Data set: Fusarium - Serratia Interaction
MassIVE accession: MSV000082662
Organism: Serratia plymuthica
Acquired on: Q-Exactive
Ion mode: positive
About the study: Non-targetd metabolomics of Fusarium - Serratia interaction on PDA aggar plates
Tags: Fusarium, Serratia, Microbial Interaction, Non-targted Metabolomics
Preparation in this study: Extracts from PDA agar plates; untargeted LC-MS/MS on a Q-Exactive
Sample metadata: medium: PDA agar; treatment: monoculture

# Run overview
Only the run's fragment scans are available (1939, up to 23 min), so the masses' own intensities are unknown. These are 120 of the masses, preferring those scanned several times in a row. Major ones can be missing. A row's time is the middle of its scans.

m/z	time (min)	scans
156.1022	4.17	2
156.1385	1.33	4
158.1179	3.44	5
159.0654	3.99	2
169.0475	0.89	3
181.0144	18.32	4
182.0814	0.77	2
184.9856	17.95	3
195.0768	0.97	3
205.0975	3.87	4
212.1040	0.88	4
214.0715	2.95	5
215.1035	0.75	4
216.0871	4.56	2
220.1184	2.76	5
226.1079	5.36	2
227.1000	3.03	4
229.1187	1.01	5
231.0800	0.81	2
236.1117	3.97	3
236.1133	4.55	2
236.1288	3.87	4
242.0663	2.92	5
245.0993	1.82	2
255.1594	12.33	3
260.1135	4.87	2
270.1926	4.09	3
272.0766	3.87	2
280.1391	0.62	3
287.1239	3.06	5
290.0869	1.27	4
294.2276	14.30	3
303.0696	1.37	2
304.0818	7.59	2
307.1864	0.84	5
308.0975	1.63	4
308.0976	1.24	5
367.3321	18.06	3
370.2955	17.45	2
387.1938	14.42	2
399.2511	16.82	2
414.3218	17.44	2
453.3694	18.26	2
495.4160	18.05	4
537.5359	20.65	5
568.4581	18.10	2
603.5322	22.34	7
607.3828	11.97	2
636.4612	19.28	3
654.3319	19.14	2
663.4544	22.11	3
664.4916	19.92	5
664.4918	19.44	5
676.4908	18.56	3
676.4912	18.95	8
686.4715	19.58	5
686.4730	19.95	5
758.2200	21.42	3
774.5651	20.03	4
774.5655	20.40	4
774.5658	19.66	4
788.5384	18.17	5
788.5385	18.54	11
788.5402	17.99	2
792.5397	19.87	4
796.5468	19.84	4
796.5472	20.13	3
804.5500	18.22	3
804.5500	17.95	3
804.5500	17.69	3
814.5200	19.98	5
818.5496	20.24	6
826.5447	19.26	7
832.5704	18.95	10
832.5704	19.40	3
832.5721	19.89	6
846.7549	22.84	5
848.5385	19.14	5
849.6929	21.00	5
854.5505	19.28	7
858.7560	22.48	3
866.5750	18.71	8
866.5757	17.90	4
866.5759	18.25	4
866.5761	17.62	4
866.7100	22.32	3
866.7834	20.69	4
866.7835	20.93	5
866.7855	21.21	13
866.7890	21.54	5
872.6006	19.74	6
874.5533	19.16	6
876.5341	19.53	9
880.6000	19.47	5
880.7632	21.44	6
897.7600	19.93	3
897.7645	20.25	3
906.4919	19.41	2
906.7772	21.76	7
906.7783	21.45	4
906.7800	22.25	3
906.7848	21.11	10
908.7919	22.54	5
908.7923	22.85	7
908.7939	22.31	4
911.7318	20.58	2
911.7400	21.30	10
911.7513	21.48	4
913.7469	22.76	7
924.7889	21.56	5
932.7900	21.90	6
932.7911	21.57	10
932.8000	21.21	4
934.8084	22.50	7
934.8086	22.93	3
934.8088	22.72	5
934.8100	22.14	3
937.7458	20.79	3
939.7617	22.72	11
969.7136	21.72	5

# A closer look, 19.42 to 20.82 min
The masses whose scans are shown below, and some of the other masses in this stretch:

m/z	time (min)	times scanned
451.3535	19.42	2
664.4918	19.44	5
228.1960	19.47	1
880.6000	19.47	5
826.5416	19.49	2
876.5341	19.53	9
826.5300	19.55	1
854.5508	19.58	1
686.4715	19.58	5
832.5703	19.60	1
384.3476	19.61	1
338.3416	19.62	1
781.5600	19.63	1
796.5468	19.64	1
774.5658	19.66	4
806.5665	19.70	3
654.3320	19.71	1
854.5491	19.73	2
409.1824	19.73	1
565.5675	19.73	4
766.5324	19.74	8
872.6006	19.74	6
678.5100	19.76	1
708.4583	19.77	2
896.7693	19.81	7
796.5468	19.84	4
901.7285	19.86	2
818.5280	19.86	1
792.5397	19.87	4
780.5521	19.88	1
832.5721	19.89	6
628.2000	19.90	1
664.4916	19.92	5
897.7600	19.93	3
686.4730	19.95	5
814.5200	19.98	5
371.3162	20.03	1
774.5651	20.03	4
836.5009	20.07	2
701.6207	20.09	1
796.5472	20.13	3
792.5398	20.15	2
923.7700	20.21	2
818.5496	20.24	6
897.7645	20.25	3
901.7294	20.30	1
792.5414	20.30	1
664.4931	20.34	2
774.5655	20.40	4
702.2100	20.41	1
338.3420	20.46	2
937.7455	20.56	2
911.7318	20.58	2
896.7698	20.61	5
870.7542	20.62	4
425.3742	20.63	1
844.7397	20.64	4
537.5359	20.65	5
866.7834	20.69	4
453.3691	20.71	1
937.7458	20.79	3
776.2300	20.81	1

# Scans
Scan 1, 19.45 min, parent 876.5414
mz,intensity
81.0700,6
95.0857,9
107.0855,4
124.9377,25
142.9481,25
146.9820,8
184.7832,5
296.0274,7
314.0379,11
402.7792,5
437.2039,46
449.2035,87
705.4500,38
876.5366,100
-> By mass alone: 107.0855 C8H11+, 95.0857 C7H11+, 81.0700 C6H9+.

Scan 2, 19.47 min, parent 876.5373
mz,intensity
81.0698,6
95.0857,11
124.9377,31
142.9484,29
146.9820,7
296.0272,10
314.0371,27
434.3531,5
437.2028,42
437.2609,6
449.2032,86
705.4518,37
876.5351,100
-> By mass alone: 95.0857 C7H11+, 81.0698 C6H9+.

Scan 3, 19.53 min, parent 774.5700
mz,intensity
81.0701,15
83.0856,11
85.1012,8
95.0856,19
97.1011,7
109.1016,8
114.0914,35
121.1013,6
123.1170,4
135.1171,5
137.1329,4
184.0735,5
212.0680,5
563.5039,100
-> [M+H]+ of C42H80NO9P; a weak lead is CCCCCCCCC=CCCCCCCCC(=O)OC(COC(=O)CCCCCCCCCCCC)COP(=O)(O)OCCNC(=O)CCCCC or something close to it. (p = 0.53).
Peak formulas, by exact mass: m/z 81.0701 C6H9+; m/z 83.0856 C6H11+; m/z 85.1012 C6H13+; m/z 95.0856 C7H11+; m/z 97.1011 C7H13+; m/z 109.1016 C8H13+; m/z 114.0914 C6H12NO+; m/z 121.1013 C9H13+; m/z 123.1170 C9H15+; m/z 135.1171 C10H15+; m/z 184.0735 C5H15NO4P+; m/z 212.0680 C6H15NO5P+; m/z 563.5039 C36H67O4+

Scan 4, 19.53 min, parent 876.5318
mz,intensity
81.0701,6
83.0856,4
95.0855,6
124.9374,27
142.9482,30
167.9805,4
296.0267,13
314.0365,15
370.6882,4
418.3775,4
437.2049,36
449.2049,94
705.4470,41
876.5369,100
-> By mass alone: 95.0855 C7H11+, 81.0701 C6H9+.

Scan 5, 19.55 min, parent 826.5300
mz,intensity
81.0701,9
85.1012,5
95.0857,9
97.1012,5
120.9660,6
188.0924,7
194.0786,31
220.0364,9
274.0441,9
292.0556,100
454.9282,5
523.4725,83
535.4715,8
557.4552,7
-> By mass alone: 95.0857 C7H11+, 85.1012 C6H13+, 81.0701 C6H9+.

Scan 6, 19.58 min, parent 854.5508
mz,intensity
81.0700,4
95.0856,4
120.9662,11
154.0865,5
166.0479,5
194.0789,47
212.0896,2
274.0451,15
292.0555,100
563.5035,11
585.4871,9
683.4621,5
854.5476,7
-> Tentative composition C44H82NNaO11P+. (p = 0.58).
Peak formulas, by exact mass: m/z 154.0865 C8H12NO2+; m/z 166.0479 C6H9NNaO3+; m/z 194.0789 C8H13NNaO3+; m/z 274.0451 C8H14NNaO6P+; m/z 292.0555 C8H16NNaO7P+; m/z 854.5476 C44H82NNaO11P+ (precursor)

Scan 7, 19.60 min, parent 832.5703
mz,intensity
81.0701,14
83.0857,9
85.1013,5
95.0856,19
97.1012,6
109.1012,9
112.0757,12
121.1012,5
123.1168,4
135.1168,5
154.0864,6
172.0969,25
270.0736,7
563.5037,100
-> Tentative composition C44H83NO11P+. (p = 0.57).
Peak formulas, by exact mass: m/z 81.0701 C6H9+; m/z 83.0857 C6H11+; m/z 85.1013 C6H13+; m/z 95.0856 C7H11+; m/z 97.1012 C7H13+; m/z 109.1012 C8H13+; m/z 112.0757 C6H10NO+; m/z 121.1012 C9H13+; m/z 135.1168 C10H15+; m/z 154.0864 C8H12NO2+; m/z 172.0969 C8H14NO3+; m/z 270.0736 C8H17NO7P+; m/z 563.5037 C36H67O4+

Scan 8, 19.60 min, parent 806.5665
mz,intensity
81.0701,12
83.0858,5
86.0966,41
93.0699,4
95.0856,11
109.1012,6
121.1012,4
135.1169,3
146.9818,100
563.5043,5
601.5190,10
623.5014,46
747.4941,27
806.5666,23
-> Ion C44H82NNaO8P+, likely [M+Na]+ of C44H82NO8P; structure open. (p = 0.83).
Peak formulas, by exact mass: m/z 81.0701 C6H9+; m/z 83.0858 C6H11+; m/z 86.0966 C5H12N+; m/z 95.0856 C7H11+; m/z 109.1012 C8H13+; m/z 146.9818 C2H5NaO4P+; m/z 747.4941 C41H73NaO8P+ (loss of C3H9N); m/z 806.5666 C44H82NNaO8P+ (precursor)

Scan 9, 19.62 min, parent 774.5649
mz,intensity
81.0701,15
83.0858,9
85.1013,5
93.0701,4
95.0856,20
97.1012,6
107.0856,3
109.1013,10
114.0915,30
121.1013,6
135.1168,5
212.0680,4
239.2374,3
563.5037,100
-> [M+H]+ of C42H80NO9P; a weak lead is CCCCCCCCC=CCCCCCCCC(=O)OC(COC(=O)CCCCCCCCCCCC)COP(=O)(O)OCCNC(=O)CCCCC or something close to it. (p = 0.53).
Peak formulas, by exact mass: m/z 81.0701 C6H9+; m/z 83.0858 C6H11+; m/z 85.1013 C6H13+; m/z 95.0856 C7H11+; m/z 97.1012 C7H13+; m/z 109.1013 C8H13+; m/z 114.0915 C6H12NO+; m/z 121.1013 C9H13+; m/z 135.1168 C10H15+; m/z 212.0680 C6H15NO5P+; m/z 563.5037 C36H67O4+

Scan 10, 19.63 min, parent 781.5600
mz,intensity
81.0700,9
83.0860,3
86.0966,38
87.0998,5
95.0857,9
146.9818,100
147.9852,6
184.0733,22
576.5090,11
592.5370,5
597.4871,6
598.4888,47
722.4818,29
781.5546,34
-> By mass alone: 95.0857 C7H11+, 86.0966 C5H12N+, 81.0700 C6H9+.

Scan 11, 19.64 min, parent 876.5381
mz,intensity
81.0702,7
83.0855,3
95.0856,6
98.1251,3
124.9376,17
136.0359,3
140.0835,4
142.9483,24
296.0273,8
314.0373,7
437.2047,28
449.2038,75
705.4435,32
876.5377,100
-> Tentative composition C45H81NO13P+. What was isolated is the M+2 isotope of that ion. (p = 0.51)

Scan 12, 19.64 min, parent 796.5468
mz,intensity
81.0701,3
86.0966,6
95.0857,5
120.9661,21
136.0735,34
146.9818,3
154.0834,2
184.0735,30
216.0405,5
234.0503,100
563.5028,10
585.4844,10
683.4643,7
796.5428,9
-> Appears at about the same time as scan 3, and the two masses fit one molecule, C42H80NO9P, as [M+H]+ there and [M+Na]+ here. So this ion is probably C42H80NNaO9P+.
Peak formulas, by exact mass: m/z 86.0966 C5H12N+; m/z 95.0857 C7H11+; m/z 136.0735 C6H11NNaO+; m/z 216.0405 C6H12NNaO4P+; m/z 234.0503 C6H14NNaO5P+; m/z 585.4844 C36H66NaO4+; m/z 796.5428 C42H80NNaO9P+ (precursor)

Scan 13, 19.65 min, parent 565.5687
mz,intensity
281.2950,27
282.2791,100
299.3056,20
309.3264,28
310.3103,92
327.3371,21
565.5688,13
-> [M+H]+ of C36H72N2O2; a weak lead is N-[2-(hexadecanoylamino)ethyl]octadecanamide, CCCCCCCCCCCCCCCCCC(=O)NCCNC(=O)CCCCCCCCCCCCCCC or something close to it. (p = 0.51).
Peak formulas, by exact mass: m/z 281.2950 C18H37N2+; m/z 282.2791 C18H36NO+; m/z 299.3056 C18H39N2O+; m/z 309.3264 C20H41N2+; m/z 310.3103 C20H40NO+; m/z 327.3371 C20H43N2O+; m/z 565.5688 C36H73N2O2+ (precursor)

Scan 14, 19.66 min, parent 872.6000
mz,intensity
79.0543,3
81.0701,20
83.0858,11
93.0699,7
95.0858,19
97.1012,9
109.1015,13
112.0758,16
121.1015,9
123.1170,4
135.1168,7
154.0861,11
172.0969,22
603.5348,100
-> Ion C47H87NO11P+, likely [M+H]+ of C47H86NO11P; structure open. (p = 0.75).
Peak formulas, by exact mass: m/z 81.0701 C6H9+; m/z 83.0858 C6H11+; m/z 93.0699 C7H9+; m/z 95.0858 C7H11+; m/z 97.1012 C7H13+; m/z 109.1015 C8H13+; m/z 112.0758 C6H10NO+; m/z 121.1015 C9H13+; m/z 123.1170 C9H15+; m/z 135.1168 C10H15+; m/z 154.0861 C8H12NO2+; m/z 172.0969 C8H14NO3+; m/z 603.5348 C39H71O4+

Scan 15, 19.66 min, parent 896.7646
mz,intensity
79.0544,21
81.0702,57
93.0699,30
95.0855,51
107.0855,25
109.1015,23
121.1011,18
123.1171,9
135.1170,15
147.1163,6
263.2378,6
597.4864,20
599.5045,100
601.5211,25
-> Tentative composition C55H103NNaO6+. Another ion of the same compound would help confirm this. (p = 0.57).
Peak formulas, by exact mass: m/z 79.0544 C6H7+; m/z 81.0702 C6H9+; m/z 93.0699 C7H9+; m/z 95.0855 C7H11+; m/z 107.0855 C8H11+; m/z 109.1015 C8H13+; m/z 121.1011 C9H13+; m/z 123.1171 C9H15+; m/z 135.1170 C10H15+; m/z 147.1163 C11H15+; m/z 263.2378 C18H31O+; m/z 597.4864 C37H66NaO4+; m/z 601.5211 C39H69O4+

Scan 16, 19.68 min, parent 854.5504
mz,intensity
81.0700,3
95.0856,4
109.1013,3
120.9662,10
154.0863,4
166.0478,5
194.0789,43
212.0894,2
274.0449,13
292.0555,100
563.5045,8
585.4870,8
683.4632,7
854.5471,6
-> Tentative composition C44H82NNaO11P+. (p = 0.58).
Peak formulas, by exact mass: m/z 154.0863 C8H12NO2+; m/z 166.0478 C6H9NNaO3+; m/z 194.0789 C8H13NNaO3+; m/z 274.0449 C8H14NNaO6P+; m/z 292.0555 C8H16NNaO7P+; m/z 563.5045 C36H67O4+; m/z 854.5471 C44H82NNaO11P+ (precursor)

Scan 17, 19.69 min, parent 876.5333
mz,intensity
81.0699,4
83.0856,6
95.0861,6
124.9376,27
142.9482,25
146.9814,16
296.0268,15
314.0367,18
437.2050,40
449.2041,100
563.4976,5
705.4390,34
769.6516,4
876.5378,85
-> By mass alone: 95.0861 C7H11+, 83.0856 C6H11+.

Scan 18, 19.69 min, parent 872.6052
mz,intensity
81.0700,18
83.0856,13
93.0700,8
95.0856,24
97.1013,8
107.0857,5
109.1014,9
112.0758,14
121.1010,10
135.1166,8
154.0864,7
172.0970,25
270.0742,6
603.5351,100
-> Ion C47H87NO11P+, likely [M+H]+ of C47H86NO11P; structure open. (p = 0.75).
Peak formulas, by exact mass: m/z 81.0700 C6H9+; m/z 83.0856 C6H11+; m/z 93.0700 C7H9+; m/z 95.0856 C7H11+; m/z 97.1013 C7H13+; m/z 107.0857 C8H11+; m/z 109.1014 C8H13+; m/z 112.0758 C6H10NO+; m/z 121.1010 C9H13+; m/z 135.1166 C10H15+; m/z 154.0864 C8H12NO2+; m/z 172.0970 C8H14NO3+; m/z 270.0742 C8H17NO7P+; m/z 603.5351 C39H71O4+

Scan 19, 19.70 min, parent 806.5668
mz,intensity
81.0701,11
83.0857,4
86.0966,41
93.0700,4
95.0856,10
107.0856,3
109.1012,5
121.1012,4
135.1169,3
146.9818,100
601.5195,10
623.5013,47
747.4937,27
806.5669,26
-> Ion C44H82NNaO8P+, likely [M+Na]+ of C44H82NO8P; structure open. (p = 0.83).
Peak formulas, by exact mass: m/z 81.0701 C6H9+; m/z 86.0966 C5H12N+; m/z 95.0856 C7H11+; m/z 109.1012 C8H13+; m/z 146.9818 C2H5NaO4P+; m/z 747.4937 C41H73NaO8P+ (loss of C3H9N); m/z 806.5669 C44H82NNaO8P+ (precursor)

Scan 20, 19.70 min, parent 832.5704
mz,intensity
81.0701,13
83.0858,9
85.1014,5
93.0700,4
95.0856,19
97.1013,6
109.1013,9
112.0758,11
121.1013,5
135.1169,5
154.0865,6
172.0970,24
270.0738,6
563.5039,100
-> Tentative composition C44H83NO11P+. (p = 0.57).
Peak formulas, by exact mass: m/z 81.0701 C6H9+; m/z 83.0858 C6H11+; m/z 85.1014 C6H13+; m/z 93.0700 C7H9+; m/z 95.0856 C7H11+; m/z 97.1013 C7H13+; m/z 109.1013 C8H13+; m/z 112.0758 C6H10NO+; m/z 121.1013 C9H13+; m/z 135.1169 C10H15+; m/z 154.0865 C8H12NO2+; m/z 172.0970 C8H14NO3+; m/z 270.0738 C8H17NO7P+; m/z 563.5039 C36H67O4+

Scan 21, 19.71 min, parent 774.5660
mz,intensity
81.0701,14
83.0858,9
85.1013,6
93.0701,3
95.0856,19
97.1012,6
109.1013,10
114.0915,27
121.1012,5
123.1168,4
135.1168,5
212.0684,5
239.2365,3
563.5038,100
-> [M+H]+ of C42H80NO9P; a weak lead is CCCCCCCCC=CCCCCCCCC(=O)OC(COC(=O)CCCCCCCCCCCC)COP(=O)(O)OCCNC(=O)CCCCC or something close to it. (p = 0.53).
Peak formulas, by exact mass: m/z 81.0701 C6H9+; m/z 83.0858 C6H11+; m/z 85.1013 C6H13+; m/z 95.0856 C7H11+; m/z 97.1012 C7H13+; m/z 109.1013 C8H13+; m/z 114.0915 C6H12NO+; m/z 121.1012 C9H13+; m/z 135.1168 C10H15+; m/z 212.0684 C6H15NO5P+; m/z 563.5038 C36H67O4+

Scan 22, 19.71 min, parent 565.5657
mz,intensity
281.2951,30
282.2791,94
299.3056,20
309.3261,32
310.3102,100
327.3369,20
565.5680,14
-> [M+H]+ of C36H72N2O2; a weak lead is N-[2-(hexadecanoylamino)ethyl]octadecanamide, CCCCCCCCCCCCCCCCCC(=O)NCCNC(=O)CCCCCCCCCCCCCCC or something close to it. (p = 0.51).
Peak formulas, by exact mass: m/z 281.2951 C18H37N2+; m/z 282.2791 C18H36NO+; m/z 299.3056 C18H39N2O+; m/z 309.3261 C20H41N2+; m/z 310.3102 C20H40NO+; m/z 327.3369 C20H43N2O+; m/z 565.5680 C36H73N2O2+ (precursor)

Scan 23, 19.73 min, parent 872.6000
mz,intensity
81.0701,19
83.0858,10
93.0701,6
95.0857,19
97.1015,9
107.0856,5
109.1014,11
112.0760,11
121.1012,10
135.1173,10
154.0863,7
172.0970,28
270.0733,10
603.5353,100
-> Ion C47H87NO11P+, likely [M+H]+ of C47H86NO11P; structure open. (p = 0.75).
Peak formulas, by exact mass: m/z 81.0701 C6H9+; m/z 83.0858 C6H11+; m/z 93.0701 C7H9+; m/z 95.0857 C7H11+; m/z 97.1015 C7H13+; m/z 107.0856 C8H11+; m/z 109.1014 C8H13+; m/z 112.0760 C6H10NO+; m/z 121.1012 C9H13+; m/z 135.1173 C10H15+; m/z 154.0863 C8H12NO2+; m/z 172.0970 C8H14NO3+; m/z 270.0733 C8H17NO7P+; m/z 603.5353 C39H71O4+

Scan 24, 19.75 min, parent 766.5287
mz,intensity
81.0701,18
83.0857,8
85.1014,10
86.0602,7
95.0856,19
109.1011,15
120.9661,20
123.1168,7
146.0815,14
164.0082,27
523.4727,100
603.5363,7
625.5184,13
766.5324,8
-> By mass alone: 146.0815 C6H12NO3+, 123.1168 C9H15+, 109.1011 C8H13+, 95.0856 C7H11+, 86.0602 C4H8NO+, 85.1014 C6H13+, 83.0857 C6H11+, 81.0701 C6H9+.

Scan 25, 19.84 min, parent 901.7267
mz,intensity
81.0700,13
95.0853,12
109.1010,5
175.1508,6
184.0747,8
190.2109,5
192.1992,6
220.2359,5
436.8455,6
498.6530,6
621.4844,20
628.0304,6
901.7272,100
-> By mass alone: 109.1010 C8H13+, 95.0853 C7H11+, 81.0700 C6H9+.

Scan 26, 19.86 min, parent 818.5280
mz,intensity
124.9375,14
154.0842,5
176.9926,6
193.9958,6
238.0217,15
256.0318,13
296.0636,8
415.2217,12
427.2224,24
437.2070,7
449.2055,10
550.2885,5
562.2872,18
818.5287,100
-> No annotation.

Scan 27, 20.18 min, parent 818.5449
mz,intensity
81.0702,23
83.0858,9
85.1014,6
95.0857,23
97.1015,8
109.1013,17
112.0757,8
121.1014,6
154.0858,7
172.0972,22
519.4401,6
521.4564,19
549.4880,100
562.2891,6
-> By mass alone: 172.0972 C8H14NO3+, 121.1014 C9H13+, 109.1013 C8H13+, 97.1015 C7H13+, 95.0857 C7H11+, 85.1014 C6H13+, 83.0858 C6H11+, 81.0702 C6H9+.

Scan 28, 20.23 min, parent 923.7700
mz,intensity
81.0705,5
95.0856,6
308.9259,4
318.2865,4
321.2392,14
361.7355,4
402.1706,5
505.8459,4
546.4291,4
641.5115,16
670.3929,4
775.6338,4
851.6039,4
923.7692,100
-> Tentative composition C57H104NaO7+. A better scan would help confirm this.

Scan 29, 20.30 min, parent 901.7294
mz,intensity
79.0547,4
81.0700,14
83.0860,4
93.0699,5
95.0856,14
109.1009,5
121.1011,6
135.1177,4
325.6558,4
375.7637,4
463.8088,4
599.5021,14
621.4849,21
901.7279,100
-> Tentative composition C57H98NaO6+.
Peak formulas, by exact mass: m/z 79.0547 C6H7+; m/z 81.0700 C6H9+; m/z 83.0860 C6H11+; m/z 93.0699 C7H9+; m/z 95.0856 C7H11+; m/z 109.1009 C8H13+; m/z 121.1011 C9H13+; m/z 135.1177 C10H15+; m/z 621.4849 C39H66NaO4+; m/z 901.7279 C57H98NaO6+ (precursor)

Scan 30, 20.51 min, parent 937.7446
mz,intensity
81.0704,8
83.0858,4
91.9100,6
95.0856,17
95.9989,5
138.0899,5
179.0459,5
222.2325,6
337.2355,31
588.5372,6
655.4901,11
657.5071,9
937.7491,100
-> Ion C57H102NaO8+, likely [M+Na]+ of C57H102O8; structure open. (p = 0.70).
Peak formulas, by exact mass: m/z 81.0704 C6H9+; m/z 83.0858 C6H11+; m/z 95.0856 C7H11+; m/z 179.0459 C11H8NaO+; m/z 337.2355 C18H34NaO4+; m/z 655.4901 C39H68NaO6+; m/z 937.7491 C57H102NaO8+ (precursor)

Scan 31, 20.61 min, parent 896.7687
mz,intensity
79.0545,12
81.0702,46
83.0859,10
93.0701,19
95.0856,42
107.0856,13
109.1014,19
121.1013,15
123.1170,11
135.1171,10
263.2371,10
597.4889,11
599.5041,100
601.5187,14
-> triacylglycerol; TG 54:6; C57H98O6; [M+NH4]+.
Peak formulas, by exact mass: m/z 79.0545 C6H7+; m/z 81.0702 C6H9+; m/z 83.0859 C6H11+; m/z 93.0701 C7H9+; m/z 95.0856 C7H11+; m/z 107.0856 C8H11+; m/z 109.1014 C8H13+; m/z 121.1013 C9H13+; m/z 123.1170 C9H15+; m/z 135.1171 C10H15+; m/z 263.2371 C18H31O+; m/z 597.4889 C39H65O4+; m/z 599.5041 C39H67O4+; m/z 601.5187 C39H69O4+

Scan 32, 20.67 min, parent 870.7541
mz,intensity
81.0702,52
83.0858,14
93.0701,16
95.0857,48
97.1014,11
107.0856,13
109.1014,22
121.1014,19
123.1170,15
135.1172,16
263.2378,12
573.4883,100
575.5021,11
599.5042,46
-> triacylglycerol; TG 52:5; C55H96O6; [M+NH4]+.
Peak formulas, by exact mass: m/z 81.0702 C6H9+; m/z 83.0858 C6H11+; m/z 93.0701 C7H9+; m/z 95.0857 C7H11+; m/z 97.1014 C7H13+; m/z 107.0856 C8H11+; m/z 109.1014 C8H13+; m/z 121.1014 C9H13+; m/z 123.1170 C9H15+; m/z 135.1172 C10H15+; m/z 263.2378 C18H31O+; m/z 573.4883 C37H65O4+; m/z 575.5021 C37H67O4+; m/z 599.5042 C39H67O4+

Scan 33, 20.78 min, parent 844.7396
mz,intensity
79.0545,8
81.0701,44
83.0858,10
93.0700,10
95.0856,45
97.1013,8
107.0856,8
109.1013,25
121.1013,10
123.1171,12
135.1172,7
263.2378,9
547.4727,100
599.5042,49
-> Level 3: TG 50:4 | C53H94O6 | [M+NH4]+.
Peak formulas, by exact mass: m/z 79.0545 C6H7+; m/z 81.0701 C6H9+; m/z 83.0858 C6H11+; m/z 93.0700 C7H9+; m/z 95.0856 C7H11+; m/z 97.1013 C7H13+; m/z 107.0856 C8H11+; m/z 109.1013 C8H13+; m/z 121.1013 C9H13+; m/z 123.1171 C9H15+; m/z 135.1172 C10H15+; m/z 263.2378 C18H31O+; m/z 547.4727 C35H63O4+; m/z 599.5042 C39H67O4+

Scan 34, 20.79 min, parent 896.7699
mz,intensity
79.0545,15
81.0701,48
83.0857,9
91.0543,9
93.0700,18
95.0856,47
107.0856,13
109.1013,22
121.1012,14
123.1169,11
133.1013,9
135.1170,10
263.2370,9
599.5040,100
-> Lipid: TG 54:6 (C57H98O6, [M+NH4]+).
Peak formulas, by exact mass: m/z 79.0545 C6H7+; m/z 81.0701 C6H9+; m/z 83.0857 C6H11+; m/z 91.0543 C7H7+; m/z 93.0700 C7H9+; m/z 95.0856 C7H11+; m/z 107.0856 C8H11+; m/z 109.1013 C8H13+; m/z 121.1012 C9H13+; m/z 123.1169 C9H15+; m/z 133.1013 C10H13+; m/z 135.1170 C10H15+; m/z 263.2370 C18H31O+; m/z 599.5040 C39H67O4+

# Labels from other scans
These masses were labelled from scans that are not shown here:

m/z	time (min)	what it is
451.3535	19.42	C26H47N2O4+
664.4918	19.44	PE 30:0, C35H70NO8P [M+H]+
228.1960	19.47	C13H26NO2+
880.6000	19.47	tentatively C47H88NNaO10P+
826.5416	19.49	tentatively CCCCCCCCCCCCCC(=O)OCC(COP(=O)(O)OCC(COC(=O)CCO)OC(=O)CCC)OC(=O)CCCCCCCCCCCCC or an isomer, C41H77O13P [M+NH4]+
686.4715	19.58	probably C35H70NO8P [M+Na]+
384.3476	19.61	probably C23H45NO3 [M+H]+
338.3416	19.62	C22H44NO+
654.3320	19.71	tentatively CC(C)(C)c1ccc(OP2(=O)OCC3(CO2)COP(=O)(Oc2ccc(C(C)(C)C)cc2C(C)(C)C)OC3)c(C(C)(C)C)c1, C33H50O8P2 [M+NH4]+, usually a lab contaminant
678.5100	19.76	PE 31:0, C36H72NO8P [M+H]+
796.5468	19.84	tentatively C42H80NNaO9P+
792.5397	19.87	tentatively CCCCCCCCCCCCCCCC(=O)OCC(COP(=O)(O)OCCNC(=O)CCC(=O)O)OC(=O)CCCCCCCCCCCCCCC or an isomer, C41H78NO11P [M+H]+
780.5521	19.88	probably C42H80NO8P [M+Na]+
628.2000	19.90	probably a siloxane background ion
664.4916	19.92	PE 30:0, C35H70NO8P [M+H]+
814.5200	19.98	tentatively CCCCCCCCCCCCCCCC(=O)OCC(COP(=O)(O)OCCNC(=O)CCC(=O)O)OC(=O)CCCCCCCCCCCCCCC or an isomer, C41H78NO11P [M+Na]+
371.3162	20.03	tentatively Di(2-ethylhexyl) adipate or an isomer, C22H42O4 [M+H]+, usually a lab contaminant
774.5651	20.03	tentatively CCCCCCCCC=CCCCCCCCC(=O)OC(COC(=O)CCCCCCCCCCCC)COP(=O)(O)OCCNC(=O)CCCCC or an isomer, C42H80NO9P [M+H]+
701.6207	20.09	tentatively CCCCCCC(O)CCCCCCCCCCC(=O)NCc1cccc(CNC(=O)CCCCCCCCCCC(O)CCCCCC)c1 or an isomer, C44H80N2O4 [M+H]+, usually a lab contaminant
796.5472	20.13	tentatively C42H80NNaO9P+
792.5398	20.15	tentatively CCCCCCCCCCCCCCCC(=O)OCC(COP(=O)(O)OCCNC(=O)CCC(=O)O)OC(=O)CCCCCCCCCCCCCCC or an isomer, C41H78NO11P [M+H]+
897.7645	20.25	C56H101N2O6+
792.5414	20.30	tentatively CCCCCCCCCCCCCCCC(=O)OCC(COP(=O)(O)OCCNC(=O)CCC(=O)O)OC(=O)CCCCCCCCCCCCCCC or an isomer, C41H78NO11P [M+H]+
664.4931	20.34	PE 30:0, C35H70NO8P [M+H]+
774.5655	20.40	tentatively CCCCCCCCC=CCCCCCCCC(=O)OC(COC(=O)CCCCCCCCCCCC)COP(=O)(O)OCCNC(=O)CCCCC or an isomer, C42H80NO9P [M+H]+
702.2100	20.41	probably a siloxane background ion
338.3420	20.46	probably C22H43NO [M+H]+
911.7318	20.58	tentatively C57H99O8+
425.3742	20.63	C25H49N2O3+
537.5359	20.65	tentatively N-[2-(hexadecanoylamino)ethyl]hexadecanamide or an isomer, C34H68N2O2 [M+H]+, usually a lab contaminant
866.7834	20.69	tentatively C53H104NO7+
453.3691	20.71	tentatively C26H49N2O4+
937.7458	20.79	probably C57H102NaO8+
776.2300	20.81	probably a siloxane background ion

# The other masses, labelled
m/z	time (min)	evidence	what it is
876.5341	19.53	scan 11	perhaps an isotope peak of C45H81NO13P+
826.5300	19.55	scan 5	no label
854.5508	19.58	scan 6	tentatively C44H82NNaO11P+
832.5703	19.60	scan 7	tentatively C44H83NO11P+
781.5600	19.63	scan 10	no label
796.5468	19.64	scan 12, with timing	probably [M+Na]+ of the molecule that gives 774.5658 (C42H80NO9P)
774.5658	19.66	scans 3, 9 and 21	tentatively CCCCCCCCC=CCCCCCCCC(=O)OC(COC(=O)CCCCCCCCCCCC)COP(=O)(O)OCCNC(=O)CCCCC or an isomer, C42H80NO9P [M+H]+
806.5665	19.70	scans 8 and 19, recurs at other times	probably C44H82NO8P [M+Na]+ (perhaps background, or a peak's tail)
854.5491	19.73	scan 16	tentatively C44H82NNaO11P+
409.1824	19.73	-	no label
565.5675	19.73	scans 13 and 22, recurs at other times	tentatively N-[2-(hexadecanoylamino)ethyl]octadecanamide or an isomer, C36H72N2O2 [M+H]+, usually a lab contaminant (perhaps background, or a peak's tail)
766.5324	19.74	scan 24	no label
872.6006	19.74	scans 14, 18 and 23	probably C47H86NO11P [M+H]+
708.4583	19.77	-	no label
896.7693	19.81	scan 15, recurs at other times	tentatively C55H103NNaO6+ (perhaps background, or a peak's tail)
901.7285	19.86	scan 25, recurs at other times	no label (perhaps background, or a peak's tail)
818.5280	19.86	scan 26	no label
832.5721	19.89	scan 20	tentatively C44H83NO11P+
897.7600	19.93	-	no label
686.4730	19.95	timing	probably [M+Na]+ of the molecule that gives 664.4916 (PE 30:0)
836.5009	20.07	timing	probably [M+2Na-H]+ of the molecule that gives 792.5398 (C41H78NO11P)
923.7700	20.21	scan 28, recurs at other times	tentatively C57H104NaO7+ (perhaps background, or a peak's tail)
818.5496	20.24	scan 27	no label
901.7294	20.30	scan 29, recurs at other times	tentatively C57H98NaO6+ (perhaps background, or a peak's tail)
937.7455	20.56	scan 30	probably C57H102O8 [M+Na]+
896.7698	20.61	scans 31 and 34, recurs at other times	TG 54:6, C57H98O6 [M+NH4]+ (perhaps background, or a peak's tail)
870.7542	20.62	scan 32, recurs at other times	TG 52:5, C55H96O6 [M+NH4]+ (perhaps background, or a peak's tail)
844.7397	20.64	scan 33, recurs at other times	TG 50:4, C53H94O6 [M+NH4]+ (perhaps background, or a peak's tail)

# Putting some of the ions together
- At 19.66 min, 2 masses probably come from one molecule, tentatively CCCCCCCCC=CCCCCCCCC(=O)OC(COC(=O)CCCCCCCCCCCC)COP(=O)(O)OCCNC(=O)CCCCC or an isomer (C42H80NO9P): 774.5658 [M+H]+ and 796.5468 [M+Na]+.
- At 19.92 min, 2 masses probably come from one molecule, PE 30:0 (C35H70NO8P): 664.4916 [M+H]+ and 686.4730 [M+Na]+.
- At 20.15 min, 2 masses probably come from one molecule, tentatively CCCCCCCCCCCCCCCC(=O)OCC(COP(=O)(O)OCCNC(=O)CCC(=O)O)OC(=O)CCCCCCCCCCCCCCC or an isomer (C41H78NO11P): 792.5398 [M+H]+ and 836.5009 [M+2Na-H]+.